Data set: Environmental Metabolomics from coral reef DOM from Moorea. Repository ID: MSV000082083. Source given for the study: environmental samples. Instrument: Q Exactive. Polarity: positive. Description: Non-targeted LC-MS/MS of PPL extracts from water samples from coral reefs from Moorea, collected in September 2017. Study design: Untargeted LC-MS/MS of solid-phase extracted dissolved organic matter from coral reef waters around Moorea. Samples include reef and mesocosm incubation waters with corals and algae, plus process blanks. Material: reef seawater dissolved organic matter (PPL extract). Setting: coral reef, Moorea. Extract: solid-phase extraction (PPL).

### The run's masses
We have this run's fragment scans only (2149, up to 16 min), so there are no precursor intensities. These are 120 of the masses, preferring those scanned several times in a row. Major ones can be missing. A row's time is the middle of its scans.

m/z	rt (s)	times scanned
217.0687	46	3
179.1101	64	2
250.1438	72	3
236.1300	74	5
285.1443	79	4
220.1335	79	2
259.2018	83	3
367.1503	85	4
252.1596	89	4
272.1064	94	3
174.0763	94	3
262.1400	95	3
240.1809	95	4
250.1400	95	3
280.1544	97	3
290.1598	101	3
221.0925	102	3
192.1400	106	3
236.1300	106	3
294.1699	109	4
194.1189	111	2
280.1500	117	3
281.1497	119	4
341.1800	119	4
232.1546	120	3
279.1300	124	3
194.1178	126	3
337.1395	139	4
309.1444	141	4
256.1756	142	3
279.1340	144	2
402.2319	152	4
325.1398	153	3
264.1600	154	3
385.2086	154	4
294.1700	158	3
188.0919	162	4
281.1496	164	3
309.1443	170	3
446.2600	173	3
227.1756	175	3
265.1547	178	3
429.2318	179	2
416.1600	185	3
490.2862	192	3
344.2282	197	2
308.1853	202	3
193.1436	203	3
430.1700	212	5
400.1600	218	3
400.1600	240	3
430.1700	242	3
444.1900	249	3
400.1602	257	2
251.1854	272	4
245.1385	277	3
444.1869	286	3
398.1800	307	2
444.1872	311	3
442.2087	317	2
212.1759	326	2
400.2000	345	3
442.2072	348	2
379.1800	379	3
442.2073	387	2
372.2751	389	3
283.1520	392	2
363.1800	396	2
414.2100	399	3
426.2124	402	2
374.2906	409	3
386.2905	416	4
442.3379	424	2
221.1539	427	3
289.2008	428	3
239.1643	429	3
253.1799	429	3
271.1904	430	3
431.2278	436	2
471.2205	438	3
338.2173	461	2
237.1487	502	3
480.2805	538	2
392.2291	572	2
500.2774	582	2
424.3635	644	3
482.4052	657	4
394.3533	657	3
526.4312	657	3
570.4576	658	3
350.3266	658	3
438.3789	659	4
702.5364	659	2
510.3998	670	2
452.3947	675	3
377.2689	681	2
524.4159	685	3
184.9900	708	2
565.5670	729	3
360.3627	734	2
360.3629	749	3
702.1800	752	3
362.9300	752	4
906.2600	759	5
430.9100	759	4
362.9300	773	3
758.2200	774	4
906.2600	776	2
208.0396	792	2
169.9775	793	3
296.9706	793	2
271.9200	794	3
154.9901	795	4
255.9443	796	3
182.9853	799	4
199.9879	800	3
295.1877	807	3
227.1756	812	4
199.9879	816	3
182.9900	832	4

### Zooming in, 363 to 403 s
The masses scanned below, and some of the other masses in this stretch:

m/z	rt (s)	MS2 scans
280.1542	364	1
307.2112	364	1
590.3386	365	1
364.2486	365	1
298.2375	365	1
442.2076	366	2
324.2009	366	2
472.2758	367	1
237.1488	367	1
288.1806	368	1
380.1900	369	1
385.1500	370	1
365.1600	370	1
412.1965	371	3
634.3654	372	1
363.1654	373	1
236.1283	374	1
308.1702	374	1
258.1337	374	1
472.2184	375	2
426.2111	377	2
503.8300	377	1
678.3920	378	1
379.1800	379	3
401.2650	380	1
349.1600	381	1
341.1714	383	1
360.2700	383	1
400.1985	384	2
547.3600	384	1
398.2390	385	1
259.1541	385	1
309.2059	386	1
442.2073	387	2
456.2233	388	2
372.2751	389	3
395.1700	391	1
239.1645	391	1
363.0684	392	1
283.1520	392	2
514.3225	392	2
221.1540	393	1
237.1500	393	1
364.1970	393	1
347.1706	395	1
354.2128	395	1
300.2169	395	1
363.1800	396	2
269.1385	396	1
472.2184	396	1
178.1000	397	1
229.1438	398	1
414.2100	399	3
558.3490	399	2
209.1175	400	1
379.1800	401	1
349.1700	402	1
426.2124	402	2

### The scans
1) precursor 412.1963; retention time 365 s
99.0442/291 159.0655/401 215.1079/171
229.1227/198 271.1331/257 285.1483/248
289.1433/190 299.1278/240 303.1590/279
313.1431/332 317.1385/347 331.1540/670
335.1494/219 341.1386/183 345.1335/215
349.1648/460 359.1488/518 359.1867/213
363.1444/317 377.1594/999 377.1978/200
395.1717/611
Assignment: C20H30NO8+; most likely C20H26O8 as [M+NH4]+. No structure assigned.
Peaks:
- 99.0442: C5H7O2+
- 159.0655: C7H11O4+
- 229.1227: C15H17O2+
- 271.1331: C17H19O3+
- 285.1483: C18H21O3+
- 289.1433: C17H21O4+
- 299.1278: C18H19O4+
- 303.1590: C18H23O4+
- 313.1431: C19H21O4+
- 317.1385: C18H21O5+
- 331.1540: C19H23O5+
- 335.1494: C18H23O6+
- 341.1386: C20H21O5+
- 345.1335: C19H21O6+
- 349.1648: C19H25O6+
- 359.1488: C20H23O6+
- 363.1444: C19H23O7+
- 377.1594: C20H25O7+

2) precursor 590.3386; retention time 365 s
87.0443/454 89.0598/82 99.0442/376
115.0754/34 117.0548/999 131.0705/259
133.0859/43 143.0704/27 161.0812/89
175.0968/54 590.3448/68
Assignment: C25H52NO14+; most likely C25H48O14 as [M+NH4]+. No structure assigned. Class: Carboxylic acids and derivatives.
Ranked candidates for C25H48O14 [M+NH4]+:
- 26% COC(=O)CCOCCOCCOCCOCCOCCOCCOCCOCCOCCOCCC(=O)O
- 5% CC(=O)OCCOCCOCCOCCOCCOCCOCCOCCOCCOCCOCCC(=O)O
- 3% COC(=O)CCOCCOCCOCCOCCOCCOCCOCCOCCOCCOCC(=O)OC
- 66% other
Peaks:
- 87.0443: C4H7O2+
- 89.0598: C4H9O2+
- 99.0442: C5H7O2+
- 117.0548: C5H9O3+
- 131.0705: C6H11O3+
- 133.0859: C6H13O3+
- 161.0812: C7H13O4+
- 175.0968: C8H15O4+
- 590.3448: precursor

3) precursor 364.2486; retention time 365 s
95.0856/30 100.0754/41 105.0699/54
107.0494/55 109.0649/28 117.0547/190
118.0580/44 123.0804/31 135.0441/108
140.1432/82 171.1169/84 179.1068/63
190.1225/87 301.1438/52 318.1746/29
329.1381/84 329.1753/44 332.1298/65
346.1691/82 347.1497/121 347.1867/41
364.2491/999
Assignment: Composition C21H34NO4+; not identified further.
Peaks:
- 95.0856: C7H11+
- 100.0754: C5H10NO+
- 105.0699: C8H9+
- 107.0494: C7H7O+
- 109.0649: C7H9O+
- 117.0547: C5H9O3+
- 123.0804: C8H11O+
- 135.0441: C8H7O2+
- 140.1432: C9H18N+
- 171.1169: C13H15+
- 179.1068: C11H15O2+
- 190.1225: C12H16NO+
- 364.2491: precursor

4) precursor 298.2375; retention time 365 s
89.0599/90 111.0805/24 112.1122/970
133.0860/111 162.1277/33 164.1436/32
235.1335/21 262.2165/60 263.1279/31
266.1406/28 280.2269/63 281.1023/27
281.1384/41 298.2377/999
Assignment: Ion formula probably C17H32NO3+.
Peaks:
- 112.1122: C7H14N+
- 262.2165: C17H28NO+
- 280.2269: C17H30NO2+
- 298.2377: precursor

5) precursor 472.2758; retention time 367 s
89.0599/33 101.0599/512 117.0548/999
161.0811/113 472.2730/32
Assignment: C20H42NO11+; most likely C20H38O11 as [M+NH4]+. No structure assigned.
Ranked candidates for C20H38O11 [M+NH4]+:
- 12% CCOC(=O)CCOCCOCCOCCOCCOCCOCCOCC(=O)OC
- 5% COC(=O)COCCOCCOCCOCCOCCOCCOCCOCC(C)=O (in silico)
- 3% COC(=O)CCCOCCOCCOCCOCCOCCOCCOCC(=O)OC (in silico)
- 80% other
Peaks:
- 101.0599: C5H9O2+
- 117.0548: C5H9O3+
- 161.0811: C7H13O4+
- 472.2730: precursor

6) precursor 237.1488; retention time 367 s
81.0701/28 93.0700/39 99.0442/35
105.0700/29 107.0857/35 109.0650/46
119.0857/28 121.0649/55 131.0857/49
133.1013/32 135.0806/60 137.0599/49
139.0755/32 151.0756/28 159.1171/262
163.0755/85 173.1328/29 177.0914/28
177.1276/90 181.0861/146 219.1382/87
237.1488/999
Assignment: C14H21O3+; most likely C14H20O3 as [M+H]+. No structure assigned.
Peaks:
- 81.0701: C6H9+
- 93.0700: C7H9+
- 99.0442: C5H7O2+
- 105.0700: C8H9+
- 107.0857: C8H11+
- 109.0650: C7H9O+
- 119.0857: C9H11+
- 121.0649: C8H9O+
- 131.0857: C10H11+
- 133.1013: C10H13+
- 135.0806: C9H11O+
- 137.0599: C8H9O2+
- 139.0755: C8H11O2+
- 151.0756: C9H11O2+
- 159.1171: C12H15+
- 163.0755: C10H11O2+
- 173.1328: C13H17+
- 177.0914: C11H13O2+
- 177.1276: C12H17O+
- 181.0861: C10H13O3+
- 219.1382: C14H19O2+
- 237.1488: precursor

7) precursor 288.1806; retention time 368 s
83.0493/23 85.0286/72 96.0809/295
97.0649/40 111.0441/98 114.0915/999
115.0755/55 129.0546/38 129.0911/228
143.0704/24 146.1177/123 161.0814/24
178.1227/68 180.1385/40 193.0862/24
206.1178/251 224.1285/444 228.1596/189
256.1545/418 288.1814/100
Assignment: Composition C14H26NO5+; not identified further. Class: Fatty Acyls.
Peaks:
- 85.0286: C4H5O2+
- 96.0809: C6H10N+
- 97.0649: C6H9O+
- 111.0441: C6H7O2+
- 114.0915: C6H12NO+
- 115.0755: C6H11O2+
- 129.0911: C7H13O2+
- 146.1177: C7H16NO2+
- 178.1227: C11H16NO+
- 180.1385: C11H18NO+
- 206.1178: C12H16NO2+
- 224.1285: C12H18NO3+
- 228.1596: C12H22NO3+
- 256.1545: C13H22NO4+
- 288.1814: precursor

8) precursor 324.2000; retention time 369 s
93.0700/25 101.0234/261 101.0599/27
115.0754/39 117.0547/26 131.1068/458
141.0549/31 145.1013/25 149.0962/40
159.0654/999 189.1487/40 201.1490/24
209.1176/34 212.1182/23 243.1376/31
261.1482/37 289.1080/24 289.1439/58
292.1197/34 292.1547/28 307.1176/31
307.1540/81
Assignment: Fragments with one fitting formula: 131.1068 C7H15O2+, 101.0234 C4H5O3+.

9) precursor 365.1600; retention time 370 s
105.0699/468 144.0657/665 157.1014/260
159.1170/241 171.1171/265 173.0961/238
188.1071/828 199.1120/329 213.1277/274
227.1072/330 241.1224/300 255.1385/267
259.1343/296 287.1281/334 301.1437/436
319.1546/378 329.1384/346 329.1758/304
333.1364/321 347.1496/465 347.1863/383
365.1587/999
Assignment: C19H25O7+; most likely C19H24O7 as [M+H]+. No structure assigned.
Peaks:
- 105.0699: C8H9+
- 157.1014: C12H13+
- 159.1170: C12H15+
- 171.1171: C13H15+
- 173.0961: C12H13O+
- 199.1120: C14H15O+
- 213.1277: C15H17O+
- 227.1072: C15H15O2+
- 241.1224: C16H17O2+
- 255.1385: C17H19O2+
- 287.1281: C17H19O4+
- 301.1437: C18H21O4+
- 319.1546: C18H23O5+
- 329.1384: C19H21O5+
- 347.1496: C19H23O6+
- 365.1587: precursor

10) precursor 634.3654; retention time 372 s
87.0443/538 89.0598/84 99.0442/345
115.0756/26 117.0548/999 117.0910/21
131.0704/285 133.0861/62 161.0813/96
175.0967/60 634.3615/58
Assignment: C27H56NO15+; most likely C27H52O15 as [M+NH4]+. No structure assigned. Class: Carboxylic acids and derivatives.
Ranked candidates for C27H52O15 [M+NH4]+:
- 23% COC(=O)CCOCCOCCOCCOCCOCCOCCOCCOCCOCCOCCOCCC(=O)O
- 20% COC(=O)CCOCCOCCOCCOCCOCCOCCOCCOCCOCCOCCOCC(=O)OC
- 6% CC(=O)OCCOCCOCCOCCOCCOCCOCCOCCOCCOCCOCCOCCC(=O)O
- 51% other
Peaks:
- 87.0443: C4H7O2+
- 89.0598: C4H9O2+
- 99.0442: C5H7O2+
- 117.0548: C5H9O3+
- 131.0704: C6H11O3+
- 133.0861: C6H13O3+
- 161.0813: C7H13O4+
- 175.0967: C8H15O4+
- 634.3615: precursor

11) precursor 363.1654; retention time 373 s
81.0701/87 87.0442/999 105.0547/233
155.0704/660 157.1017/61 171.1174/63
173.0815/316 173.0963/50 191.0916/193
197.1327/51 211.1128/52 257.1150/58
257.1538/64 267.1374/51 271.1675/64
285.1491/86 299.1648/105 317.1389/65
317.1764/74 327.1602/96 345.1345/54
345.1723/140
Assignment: C16H27O9+; most likely C16H26O9 as [M+H]+. No structure assigned. Class: Carboxylic acids and derivatives.
Ranked candidates for C16H26O9 [M+H]+:
- 50% CC(O)CC(=O)OC(C)CC(=O)OC(C)CC(=O)OC(C)CC(=O)O
- 50% other
Peaks:
- 81.0701: C6H9+
- 87.0442: C4H7O2+
- 105.0547: C4H9O3+
- 155.0704: C8H11O3+
- 157.1017: C12H13+
- 171.1174: C13H15+
- 173.0815: C8H13O4+
- 173.0963: C12H13O+
- 191.0916: C8H15O5+
- 197.1327: C15H17+
- 211.1128: C15H15O+

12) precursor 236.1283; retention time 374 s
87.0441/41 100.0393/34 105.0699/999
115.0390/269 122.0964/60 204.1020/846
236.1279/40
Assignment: C13H18NO3+; most likely C13H17NO3 as [M+H]+. No structure assigned. Class: Fatty Acyls.
Ranked candidates for C13H17NO3 [M+H]+:
- 14% methyl 4-oxo-4-(2-phenylethylamino)butanoate, COC(=O)CCC(=O)NCCc1ccccc1 (in silico)
- 5% 5-oxo-5-(2-phenylethylamino)pentanoic acid, O=C(O)CCCC(=O)NCCc1ccccc1
- 81% other
Peaks:
- 87.0441: C4H7O2+
- 105.0699: C8H9+
- 115.0390: C5H7O3+
- 122.0964: C8H12N+
- 204.1020: C12H14NO2+
- 236.1279: precursor

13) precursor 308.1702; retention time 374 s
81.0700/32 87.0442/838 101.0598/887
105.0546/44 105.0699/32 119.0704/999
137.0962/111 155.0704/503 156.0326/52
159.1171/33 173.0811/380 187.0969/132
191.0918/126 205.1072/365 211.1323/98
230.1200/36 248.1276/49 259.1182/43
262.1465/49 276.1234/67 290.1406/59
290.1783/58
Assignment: C13H26NO7+; most likely C13H22O7 as [M+NH4]+. No structure assigned. Class: Carboxylic acids and derivatives.
Ranked candidates for C13H22O7 [M+NH4]+:
- 51% COC(=O)CC(C)OC(=O)CC(C)OC(=O)CC(C)O
- 49% other
Peaks:
- 87.0442: C4H7O2+
- 101.0598: C5H9O2+
- 105.0546: C4H9O3+
- 119.0704: C5H11O3+
- 137.0962: C9H13O+
- 155.0704: C8H11O3+
- 173.0811: C8H13O4+
- 187.0969: C9H15O4+
- 191.0918: C8H15O5+
- 205.1072: C9H17O5+
- 211.1323: C12H19O3+
- 259.1182: C12H19O6+

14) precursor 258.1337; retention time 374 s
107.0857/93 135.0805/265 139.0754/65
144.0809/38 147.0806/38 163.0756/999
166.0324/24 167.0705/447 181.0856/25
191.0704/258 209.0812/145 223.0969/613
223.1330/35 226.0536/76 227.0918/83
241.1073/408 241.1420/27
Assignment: C12H20NO5+; most likely C12H16O5 as [M+NH4]+. No structure assigned.
Peaks:
- 107.0857: C8H11+
- 135.0805: C9H11O+
- 139.0754: C8H11O2+
- 163.0756: C10H11O2+
- 167.0705: C9H11O3+
- 191.0704: C11H11O3+
- 209.0812: C11H13O4+
- 223.0969: C12H15O4+
- 227.0918: C11H15O5+
- 241.1073: C12H17O5+

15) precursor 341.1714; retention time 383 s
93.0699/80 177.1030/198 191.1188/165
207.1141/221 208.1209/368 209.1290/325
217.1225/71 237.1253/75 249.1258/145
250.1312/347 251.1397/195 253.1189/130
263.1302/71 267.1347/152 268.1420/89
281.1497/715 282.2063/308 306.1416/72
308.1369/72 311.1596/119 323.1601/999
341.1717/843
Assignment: Losses from the precursor: H2O to 323.1601, C2H4O2 to 281.1497, C5H8O4 to 209.1290. Fragments with one fitting formula: 93.0699 C7H9+. Tentative formulas, best first: C16H25N2O6+, score 0.29.

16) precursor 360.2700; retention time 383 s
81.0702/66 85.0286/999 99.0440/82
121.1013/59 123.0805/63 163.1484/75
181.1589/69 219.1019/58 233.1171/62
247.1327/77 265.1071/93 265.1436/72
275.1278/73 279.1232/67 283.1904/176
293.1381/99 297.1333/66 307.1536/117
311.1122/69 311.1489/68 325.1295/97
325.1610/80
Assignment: Fragments with one fitting formula: 163.1484 C12H19+, 123.0805 C8H11O+, 121.1013 C9H13+, 99.0440 C5H7O2+, 85.0286 C4H5O2+, 81.0702 C6H9+.

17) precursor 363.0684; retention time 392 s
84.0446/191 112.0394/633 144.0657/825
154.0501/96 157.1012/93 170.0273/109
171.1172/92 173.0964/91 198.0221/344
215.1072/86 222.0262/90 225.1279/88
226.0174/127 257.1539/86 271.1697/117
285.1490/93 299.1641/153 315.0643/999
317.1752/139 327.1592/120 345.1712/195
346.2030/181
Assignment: C13H19N2O6S2+; most likely C13H18N2O6S2 as [M+H]+. No structure assigned.
Peaks:
- 84.0446: C4H6NO+
- 112.0394: C5H6NO2+
- 144.0657: C6H10NO3+
- 154.0501: C7H8NO3+
- 157.1012: C12H13+
- 170.0273: C7H8NO2S+
- 171.1172: C13H15+
- 173.0964: C12H13O+
- 198.0221: C8H8NO3S+
- 222.0262: C7H12NO3S2+
- 226.0174: C9H8NO4S+
- 315.0643: C12H15N2O6S+

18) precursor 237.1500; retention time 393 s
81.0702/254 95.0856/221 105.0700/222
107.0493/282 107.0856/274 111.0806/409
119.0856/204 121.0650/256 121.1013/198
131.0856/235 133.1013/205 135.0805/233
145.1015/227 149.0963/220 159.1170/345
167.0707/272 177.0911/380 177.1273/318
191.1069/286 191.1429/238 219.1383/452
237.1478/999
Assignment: Losses from the precursor: H2O to 219.1383. Fragments with one fitting formula: 167.0707 C9H11O3+, 159.1170 C12H15+, 149.0963 C10H13O+, 145.1015 C11H13+, 135.0805 C9H11O+, 133.1013 C10H13+, 131.0856 C10H11+, 121.1013 C9H13+, 121.0650 C8H9O+, 119.0856 C9H11+, 111.0806 C7H11O+, 107.0856 C8H11+, 107.0493 C7H7O+, 105.0700 C8H9+, 95.0856 C7H11+, 81.0702 C6H9+.

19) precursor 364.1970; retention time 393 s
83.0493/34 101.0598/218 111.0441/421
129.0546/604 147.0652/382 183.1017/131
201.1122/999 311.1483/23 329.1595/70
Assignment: Tentatively 6-[4-(5-carboxypentanoyloxy)butoxy]-6-oxohexanoic acid, O=C(O)CCCCC(=O)OCCCCOC(=O)CCCCC(=O)O (C16H26O8, [M+NH4]+). Class: Carboxylic acids and derivatives.
Ranked candidates for C16H26O8 [M+NH4]+:
- 63% 6-[4-(5-carboxypentanoyloxy)butoxy]-6-oxohexanoic acid, O=C(O)CCCCC(=O)OCCCCOC(=O)CCCCC(=O)O
- 15% 6-[3-(5-carboxypentanoyloxy)butoxy]-6-oxohexanoic acid, CC(CCOC(=O)CCCCC(=O)O)OC(=O)CCCCC(=O)O
- 22% other
Peaks:
- 101.0598: C5H9O2+
- 111.0441: C6H7O2+
- 129.0546: C6H9O3+
- 147.0652: C6H11O4+
- 183.1017: C10H15O3+
- 201.1122: C10H17O4+
- 329.1595: C16H25O7+

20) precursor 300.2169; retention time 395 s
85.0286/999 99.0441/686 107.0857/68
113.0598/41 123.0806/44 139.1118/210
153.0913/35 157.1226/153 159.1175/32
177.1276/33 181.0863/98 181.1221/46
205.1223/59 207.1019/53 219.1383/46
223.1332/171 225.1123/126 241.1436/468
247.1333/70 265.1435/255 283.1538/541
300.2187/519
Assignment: Composition C16H30NO4+; not identified further. Class: Fatty Acyls.
Peaks:
- 85.0286: C4H5O2+
- 99.0441: C5H7O2+
- 107.0857: C8H11+
- 113.0598: C6H9O2+
- 123.0806: C8H11O+
- 139.1118: C9H15O+
- 157.1226: C9H17O2+
- 181.1221: C11H17O2+
- 205.1223: C13H17O2+
- 219.1383: C14H19O2+
- 223.1332: C13H19O3+
- 241.1436: C13H21O4+
- 300.2187: precursor

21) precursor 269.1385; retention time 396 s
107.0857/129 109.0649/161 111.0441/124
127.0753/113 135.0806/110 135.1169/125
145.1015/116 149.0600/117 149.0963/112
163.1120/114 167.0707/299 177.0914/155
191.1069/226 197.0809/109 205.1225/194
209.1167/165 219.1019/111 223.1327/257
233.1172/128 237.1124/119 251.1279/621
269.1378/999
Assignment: Composition C14H21O5+; not identified further.
Peaks:
- 107.0857: C8H11+
- 109.0649: C7H9O+
- 111.0441: C6H7O2+
- 127.0753: C7H11O2+
- 135.0806: C9H11O+
- 135.1169: C10H15+
- 145.1015: C11H13+
- 149.0600: C9H9O2+
- 149.0963: C10H13O+
- 163.1120: C11H15O+
- 167.0707: C9H11O3+
- 177.0914: C11H13O2+
- 191.1069: C12H15O2+
- 197.0809: C10H13O4+
- 205.1225: C13H17O2+
- 209.1167: C12H17O3+
- 219.1019: C13H15O3+
- 223.1327: C13H19O3+
- 233.1172: C14H17O3+
- 237.1124: C13H17O4+
- 251.1279: C14H19O4+
- 269.1378: precursor

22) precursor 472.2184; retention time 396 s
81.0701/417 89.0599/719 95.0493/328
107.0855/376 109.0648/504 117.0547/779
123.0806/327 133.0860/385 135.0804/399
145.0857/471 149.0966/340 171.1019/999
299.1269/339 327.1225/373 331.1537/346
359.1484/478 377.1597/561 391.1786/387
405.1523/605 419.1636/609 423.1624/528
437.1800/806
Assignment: C22H34NO10+; most likely C22H30O10 as [M+NH4]+. No structure assigned.
Peaks:
- 81.0701: C6H9+
- 89.0599: C4H9O2+
- 95.0493: C6H7O+
- 107.0855: C8H11+
- 109.0648: C7H9O+
- 117.0547: C5H9O3+
- 123.0806: C8H11O+
- 133.0860: C6H13O3+
- 135.0804: C9H11O+
- 145.0857: C7H13O3+
- 149.0966: C10H13O+
- 171.1019: C9H15O3+
- 327.1225: C19H19O5+
- 331.1537: C19H23O5+
- 359.1484: C20H23O6+
- 377.1597: C20H25O7+
- 437.1800: C22H29O9+

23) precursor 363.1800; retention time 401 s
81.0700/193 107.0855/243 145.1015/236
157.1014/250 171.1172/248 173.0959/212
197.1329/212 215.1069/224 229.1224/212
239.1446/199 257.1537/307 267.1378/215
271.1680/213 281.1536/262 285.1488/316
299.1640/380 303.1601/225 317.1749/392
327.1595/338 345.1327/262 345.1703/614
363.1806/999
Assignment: Composition C20H27O6+; not identified further.
Peaks:
- 81.0700: C6H9+
- 107.0855: C8H11+
- 145.1015: C11H13+
- 157.1014: C12H13+
- 171.1172: C13H15+
- 173.0959: C12H13O+
- 197.1329: C15H17+
- 215.1069: C14H15O2+
- 229.1224: C15H17O2+
- 257.1537: C17H21O2+
- 267.1378: C18H19O2+
- 281.1536: C19H21O2+
- 285.1488: C18H21O3+
- 299.1640: C19H23O3+
- 303.1601: C18H23O4+
- 317.1749: C19H25O4+
- 327.1595: C20H23O4+
- 345.1703: C20H25O5+
- 363.1806: precursor

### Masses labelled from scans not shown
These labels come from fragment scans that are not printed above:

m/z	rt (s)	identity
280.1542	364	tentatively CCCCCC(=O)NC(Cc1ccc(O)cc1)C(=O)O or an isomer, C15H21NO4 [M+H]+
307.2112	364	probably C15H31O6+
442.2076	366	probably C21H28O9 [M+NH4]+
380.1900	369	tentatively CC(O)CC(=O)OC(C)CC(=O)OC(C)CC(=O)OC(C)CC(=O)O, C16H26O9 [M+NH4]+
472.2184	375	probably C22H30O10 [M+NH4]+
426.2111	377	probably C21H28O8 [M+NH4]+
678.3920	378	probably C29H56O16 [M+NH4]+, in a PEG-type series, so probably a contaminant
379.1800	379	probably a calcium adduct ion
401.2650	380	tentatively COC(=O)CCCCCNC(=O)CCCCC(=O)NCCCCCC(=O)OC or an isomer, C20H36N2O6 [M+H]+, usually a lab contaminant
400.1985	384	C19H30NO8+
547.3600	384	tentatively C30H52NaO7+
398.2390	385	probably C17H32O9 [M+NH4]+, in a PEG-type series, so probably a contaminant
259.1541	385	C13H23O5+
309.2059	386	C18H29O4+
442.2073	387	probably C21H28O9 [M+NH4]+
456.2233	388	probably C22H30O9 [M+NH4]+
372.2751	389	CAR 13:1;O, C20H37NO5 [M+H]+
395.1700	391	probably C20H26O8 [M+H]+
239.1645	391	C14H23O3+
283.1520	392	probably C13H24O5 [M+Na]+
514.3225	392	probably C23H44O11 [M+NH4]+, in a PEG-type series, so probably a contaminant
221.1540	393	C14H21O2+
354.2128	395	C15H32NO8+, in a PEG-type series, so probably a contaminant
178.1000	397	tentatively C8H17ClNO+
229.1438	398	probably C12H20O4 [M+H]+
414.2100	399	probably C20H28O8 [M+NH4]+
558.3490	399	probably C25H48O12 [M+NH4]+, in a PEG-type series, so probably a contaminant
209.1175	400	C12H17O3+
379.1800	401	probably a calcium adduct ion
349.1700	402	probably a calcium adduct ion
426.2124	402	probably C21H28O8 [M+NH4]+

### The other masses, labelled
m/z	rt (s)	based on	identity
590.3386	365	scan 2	probably C25H48O14 [M+NH4]+, in a PEG-type series, so probably a contaminant
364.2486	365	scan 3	C21H34NO4+
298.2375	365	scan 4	tentatively C17H32NO3+
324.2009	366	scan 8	unlabelled
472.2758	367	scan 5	probably C20H38O11 [M+NH4]+
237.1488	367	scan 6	probably C14H20O3 [M+H]+
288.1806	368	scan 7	C14H26NO5+
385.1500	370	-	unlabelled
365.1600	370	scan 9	probably C19H24O7 [M+H]+
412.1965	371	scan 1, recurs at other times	probably C20H26O8 [M+NH4]+ (perhaps background, or a peak's tail)
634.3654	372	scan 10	probably C27H52O15 [M+NH4]+, in a PEG-type series, so probably a contaminant
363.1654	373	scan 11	probably C16H26O9 [M+H]+
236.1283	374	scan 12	probably C13H17NO3 [M+H]+
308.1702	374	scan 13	probably C13H22O7 [M+NH4]+
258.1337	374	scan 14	probably C12H16O5 [M+NH4]+
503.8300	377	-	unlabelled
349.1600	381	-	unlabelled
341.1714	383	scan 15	unlabelled
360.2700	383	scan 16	unlabelled
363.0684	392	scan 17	probably C13H18N2O6S2 [M+H]+
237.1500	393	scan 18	unlabelled
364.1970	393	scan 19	tentatively 6-[4-(5-carboxypentanoyloxy)butoxy]-6-oxohexanoic acid, C16H26O8 [M+NH4]+, usually a lab contaminant
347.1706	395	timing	probably [M+H]+ of the molecule that gives 364.1970 (C16H26O8), usually a lab contaminant
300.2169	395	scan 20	C16H30NO4+
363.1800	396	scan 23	C20H27O6+
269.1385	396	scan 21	C14H21O5+
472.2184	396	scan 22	probably C22H30O10 [M+NH4]+

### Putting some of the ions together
- At 393 s, 2 masses probably come from one molecule, tentatively 6-[4-(5-carboxypentanoyloxy)butoxy]-6-oxohexanoic acid (C16H26O8), usually a lab contaminant: 364.1970 [M+NH4]+ and 347.1706 [M+H]+.